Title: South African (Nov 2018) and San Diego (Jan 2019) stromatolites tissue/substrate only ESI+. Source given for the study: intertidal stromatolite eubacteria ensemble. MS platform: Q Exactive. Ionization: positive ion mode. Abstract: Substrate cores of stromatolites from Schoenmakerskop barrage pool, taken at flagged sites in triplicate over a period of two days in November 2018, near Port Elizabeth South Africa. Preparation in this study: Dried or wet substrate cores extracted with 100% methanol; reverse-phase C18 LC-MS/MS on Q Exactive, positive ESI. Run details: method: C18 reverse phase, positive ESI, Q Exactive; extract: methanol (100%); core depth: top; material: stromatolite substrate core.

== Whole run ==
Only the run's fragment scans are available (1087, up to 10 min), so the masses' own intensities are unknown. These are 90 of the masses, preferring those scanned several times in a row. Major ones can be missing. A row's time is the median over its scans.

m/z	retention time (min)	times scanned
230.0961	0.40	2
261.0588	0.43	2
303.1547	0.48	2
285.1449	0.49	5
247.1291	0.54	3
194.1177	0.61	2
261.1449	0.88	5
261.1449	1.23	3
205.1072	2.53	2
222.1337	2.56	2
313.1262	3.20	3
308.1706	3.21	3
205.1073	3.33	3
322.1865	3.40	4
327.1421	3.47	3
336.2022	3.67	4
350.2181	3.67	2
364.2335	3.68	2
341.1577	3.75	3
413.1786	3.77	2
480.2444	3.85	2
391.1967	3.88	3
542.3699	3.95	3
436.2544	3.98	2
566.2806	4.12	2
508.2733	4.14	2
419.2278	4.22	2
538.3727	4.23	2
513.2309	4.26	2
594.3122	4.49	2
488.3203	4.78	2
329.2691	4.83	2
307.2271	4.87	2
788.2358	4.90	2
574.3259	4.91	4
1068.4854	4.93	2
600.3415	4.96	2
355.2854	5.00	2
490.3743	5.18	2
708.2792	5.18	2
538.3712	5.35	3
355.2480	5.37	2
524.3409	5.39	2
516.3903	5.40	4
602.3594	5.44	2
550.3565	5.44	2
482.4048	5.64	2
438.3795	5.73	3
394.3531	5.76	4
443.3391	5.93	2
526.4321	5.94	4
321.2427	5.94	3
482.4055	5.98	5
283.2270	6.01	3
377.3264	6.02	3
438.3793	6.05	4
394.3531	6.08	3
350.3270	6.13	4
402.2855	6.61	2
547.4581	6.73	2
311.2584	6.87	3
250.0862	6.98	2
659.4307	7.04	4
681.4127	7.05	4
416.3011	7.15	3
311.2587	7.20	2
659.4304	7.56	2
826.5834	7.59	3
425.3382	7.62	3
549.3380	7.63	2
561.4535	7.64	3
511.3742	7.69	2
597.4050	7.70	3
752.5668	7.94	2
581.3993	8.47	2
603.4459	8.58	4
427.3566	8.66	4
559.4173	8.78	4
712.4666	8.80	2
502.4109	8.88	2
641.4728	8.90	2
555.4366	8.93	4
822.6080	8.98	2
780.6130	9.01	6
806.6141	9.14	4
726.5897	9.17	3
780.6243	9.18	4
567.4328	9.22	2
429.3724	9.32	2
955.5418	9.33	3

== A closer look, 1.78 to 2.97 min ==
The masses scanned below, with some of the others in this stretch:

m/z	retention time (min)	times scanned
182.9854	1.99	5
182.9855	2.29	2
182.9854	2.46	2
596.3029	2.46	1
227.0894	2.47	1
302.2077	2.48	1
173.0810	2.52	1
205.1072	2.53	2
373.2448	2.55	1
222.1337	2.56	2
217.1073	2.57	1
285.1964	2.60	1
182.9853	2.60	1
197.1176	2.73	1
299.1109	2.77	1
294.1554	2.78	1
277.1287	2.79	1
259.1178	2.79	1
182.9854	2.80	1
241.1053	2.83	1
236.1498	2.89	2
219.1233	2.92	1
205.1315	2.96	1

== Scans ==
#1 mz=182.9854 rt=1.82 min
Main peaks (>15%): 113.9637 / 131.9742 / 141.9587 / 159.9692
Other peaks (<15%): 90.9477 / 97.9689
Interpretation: Reads as inorganic or metal-containing ion.

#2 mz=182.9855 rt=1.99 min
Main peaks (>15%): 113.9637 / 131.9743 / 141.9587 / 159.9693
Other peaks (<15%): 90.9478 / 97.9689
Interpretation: Reads as inorganic or metal-containing ion.

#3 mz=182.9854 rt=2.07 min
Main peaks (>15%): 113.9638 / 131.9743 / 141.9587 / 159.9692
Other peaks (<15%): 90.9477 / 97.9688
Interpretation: Reads as inorganic or metal-containing ion.

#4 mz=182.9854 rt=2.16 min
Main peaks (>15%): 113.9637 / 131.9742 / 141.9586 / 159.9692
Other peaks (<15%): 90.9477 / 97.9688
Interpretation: Reads as inorganic or metal-containing ion.

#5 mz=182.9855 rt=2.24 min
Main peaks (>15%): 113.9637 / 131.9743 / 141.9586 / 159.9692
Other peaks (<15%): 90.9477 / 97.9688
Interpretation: Reads as inorganic or metal-containing ion.

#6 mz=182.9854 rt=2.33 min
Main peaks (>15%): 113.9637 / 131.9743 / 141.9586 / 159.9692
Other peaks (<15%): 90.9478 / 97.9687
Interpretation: Reads as inorganic or metal-containing ion.

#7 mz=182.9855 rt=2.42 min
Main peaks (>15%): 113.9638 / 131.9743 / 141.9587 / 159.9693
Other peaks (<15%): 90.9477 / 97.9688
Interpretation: Reads as inorganic or metal-containing ion.

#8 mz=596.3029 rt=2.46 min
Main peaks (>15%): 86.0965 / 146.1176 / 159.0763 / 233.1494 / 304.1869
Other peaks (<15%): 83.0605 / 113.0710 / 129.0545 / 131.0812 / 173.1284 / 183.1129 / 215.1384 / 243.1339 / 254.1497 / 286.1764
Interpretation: Small ions: 159.0763 C6H11N2O3+, 146.1176 C7H16NO2+, 131.0812 C5H11N2O2+, 86.0965 C5H12N+. No formula scored well. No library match.

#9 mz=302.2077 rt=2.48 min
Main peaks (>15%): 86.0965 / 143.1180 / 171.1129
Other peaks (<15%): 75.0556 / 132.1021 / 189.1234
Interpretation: Ion C14H28N3O4+, likely [M+H]+ of C14H27N3O4; structure open.
Possible structures for C14H27N3O4 [M+H]+ (probability): Gly-Ile-Ile, CCC(C)C(NC(=O)C(NC(=O)CN)C(C)CC)C(=O)O (0.17); Gly-Leu-Ile, CCC(C)C(NC(=O)C(CC(C)C)NC(=O)CN)C(=O)O (0.05); Gly-Ile-Leu, CCC(C)C(NC(=O)CN)C(=O)NC(CC(C)C)C(=O)O (0.04); none of these (0.74)
Peak formulas, by exact mass: 86.0965: C5H12N+; 132.1021: C6H14NO2+; 143.1180: C7H15N2O+; 171.1129: C8H15N2O2+; 189.1234: C8H17N2O3+

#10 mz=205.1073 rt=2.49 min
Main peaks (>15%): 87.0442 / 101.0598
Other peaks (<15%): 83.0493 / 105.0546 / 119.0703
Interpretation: Ion C9H17O5+, likely [M+H]+ of C9H16O5; structure open.
Possible structures for C9H16O5 [M+H]+ (probability): 3-(3-hydroxybutanoyloxy)pentanoic acid, CCC(CC(=O)O)OC(=O)CC(C)O (0.10); none of these (0.90)
Peak formulas, by exact mass: 83.0493: C5H7O+; 87.0442: C4H7O2+; 101.0598: C5H9O2+; 105.0546: C4H9O3+; 119.0703: C5H11O3+ (loss of C4H6O2)

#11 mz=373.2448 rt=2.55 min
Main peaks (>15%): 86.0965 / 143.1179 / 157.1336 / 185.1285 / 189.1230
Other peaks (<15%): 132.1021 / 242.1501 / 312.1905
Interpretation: Ion C17H33N4O5+, likely [M+H]+ of C17H32N4O5; structure open. Class: Polypeptides.
Peak formulas, by exact mass: 86.0965: C5H12N+; 132.1021: C6H14NO2+; 143.1179: C7H15N2O+; 157.1336: C8H17N2O+; 185.1285: C9H17N2O2+; 189.1230: C8H17N2O3+; 242.1501: C11H20N3O3+; 312.1905: C15H26N3O4+ (loss of C2H7NO)

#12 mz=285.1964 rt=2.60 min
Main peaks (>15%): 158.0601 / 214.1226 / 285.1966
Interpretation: Ion C18H25N2O+, likely [M+H]+ of C18H24N2O; structure open.
Peak formulas, by exact mass: 158.0601: C10H8NO+; 214.1226: C14H16NO+ (loss of C4H9N); 285.1966: C18H25N2O+ (precursor)

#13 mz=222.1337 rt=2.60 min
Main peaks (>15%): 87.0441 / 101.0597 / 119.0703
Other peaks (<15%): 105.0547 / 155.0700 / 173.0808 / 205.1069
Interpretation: Appears at about the same time as scan 10, and together they fit one molecule, C9H16O5, as [M+H]+ there and [M+NH4]+ here. The ion is then C9H20NO5+.
Peak formulas, by exact mass: 87.0441: C4H7O2+; 101.0597: C5H9O2+; 105.0547: C4H9O3+; 119.0703: C5H11O3+; 205.1069: C9H17O5+ (loss of NH3)

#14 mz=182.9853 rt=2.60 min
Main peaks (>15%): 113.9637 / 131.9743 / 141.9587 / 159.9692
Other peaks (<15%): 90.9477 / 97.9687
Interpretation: Reads as inorganic or metal-containing ion.

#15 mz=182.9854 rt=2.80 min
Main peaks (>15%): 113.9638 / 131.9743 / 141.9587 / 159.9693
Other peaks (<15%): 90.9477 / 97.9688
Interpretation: Reads as inorganic or metal-containing ion.

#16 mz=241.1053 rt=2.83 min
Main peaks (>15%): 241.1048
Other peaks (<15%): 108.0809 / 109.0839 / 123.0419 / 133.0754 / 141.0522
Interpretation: Ion C10H18NaO5+, likely [M+Na]+ of C10H18O5; structure open. Another ion of the same compound would help confirm this.
Peak formulas, by exact mass: 123.0419: C5H8NaO2+; 141.0522: C5H10NaO3+; 241.1048: C10H18NaO5+ (precursor)

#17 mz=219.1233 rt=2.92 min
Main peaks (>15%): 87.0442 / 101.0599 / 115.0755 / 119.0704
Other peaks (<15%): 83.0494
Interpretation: Ion C10H19O5+, likely [M+H]+ of C10H18O5; structure open.
Possible structures for C10H18O5 [M+H]+ (probability): 3-(3-hydroxypentanoyloxy)pentanoic acid, CCC(O)CC(=O)OC(CC)CC(=O)O (0.13); 3-(3-hydroxyhexanoyloxy)butanoic acid, CCCC(O)CC(=O)OC(C)CC(=O)O (0.12); none of these (0.75)
Peak formulas, by exact mass: 83.0494: C5H7O+; 87.0442: C4H7O2+; 101.0599: C5H9O2+; 115.0755: C6H11O2+; 119.0704: C5H11O3+

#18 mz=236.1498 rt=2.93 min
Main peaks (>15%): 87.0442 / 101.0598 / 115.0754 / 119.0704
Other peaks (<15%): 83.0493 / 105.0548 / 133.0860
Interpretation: Appears at about the same time as scan 16, and together they fit one molecule, C10H18O5, as [M+Na]+ there and [M+NH4]+ here. The ion is then C10H22NO5+.
Peak formulas, by exact mass: 83.0493: C5H7O+; 87.0442: C4H7O2+; 101.0598: C5H9O2+; 105.0548: C4H9O3+; 115.0754: C6H11O2+; 119.0704: C5H11O3+; 133.0860: C6H13O3+

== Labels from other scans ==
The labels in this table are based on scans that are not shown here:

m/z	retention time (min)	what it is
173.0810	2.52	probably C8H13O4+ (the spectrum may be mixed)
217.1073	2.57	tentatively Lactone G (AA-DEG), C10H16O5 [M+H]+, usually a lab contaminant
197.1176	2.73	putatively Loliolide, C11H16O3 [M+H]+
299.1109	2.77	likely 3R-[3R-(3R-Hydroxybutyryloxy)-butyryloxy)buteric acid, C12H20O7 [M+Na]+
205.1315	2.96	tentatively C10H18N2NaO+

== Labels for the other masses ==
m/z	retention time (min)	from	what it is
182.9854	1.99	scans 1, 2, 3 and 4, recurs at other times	probably an inorganic or metal-containing ion (perhaps background, or a peak's tail)
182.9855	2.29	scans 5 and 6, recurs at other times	probably an inorganic or metal-containing ion (perhaps background, or a peak's tail)
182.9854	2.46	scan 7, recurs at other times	probably an inorganic or metal-containing ion (perhaps background, or a peak's tail)
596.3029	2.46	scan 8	unknown
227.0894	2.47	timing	probably [M+Na]+ of the molecule that gives 205.1072 (C9H16O5)
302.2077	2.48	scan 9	probably C14H27N3O4 [M+H]+
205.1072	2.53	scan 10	probably C9H16O5 [M+H]+
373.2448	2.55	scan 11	probably C17H32N4O5 [M+H]+
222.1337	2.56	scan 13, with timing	probably [M+NH4]+ of the molecule that gives 205.1072 (C9H16O5)
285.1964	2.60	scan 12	probably C18H24N2O [M+H]+
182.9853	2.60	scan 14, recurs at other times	probably an inorganic or metal-containing ion (perhaps background, or a peak's tail)
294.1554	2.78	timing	probably [M+NH4]+ of the molecule that gives 299.1109 (C12H20O7)
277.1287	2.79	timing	probably [M+H]+ of the molecule that gives 299.1109 (C12H20O7)
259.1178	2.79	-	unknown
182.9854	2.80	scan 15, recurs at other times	probably an inorganic or metal-containing ion (perhaps background, or a peak's tail)
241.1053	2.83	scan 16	probably C10H18O5 [M+Na]+
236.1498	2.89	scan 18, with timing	probably [M+NH4]+ of the molecule that gives 219.1233 (C10H18O5)
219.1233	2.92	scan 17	probably C10H18O5 [M+H]+

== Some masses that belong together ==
- At 2.53 min, 3 masses probably come from one molecule, C9H16O5: 205.1072 [M+H]+, 227.0894 [M+Na]+ and 222.1337 [M+NH4]+.
- At 2.77 min, 3 masses probably come from one molecule, likely 3R-[3R-(3R-Hydroxybutyryloxy)-butyryloxy)buteric acid (C12H20O7): 299.1109 [M+Na]+, 277.1287 [M+H]+ and 294.1554 [M+NH4]+.
- At 2.92 min, 2 masses probably come from one molecule, C10H18O5: 219.1233 [M+H]+ and 236.1498 [M+NH4]+.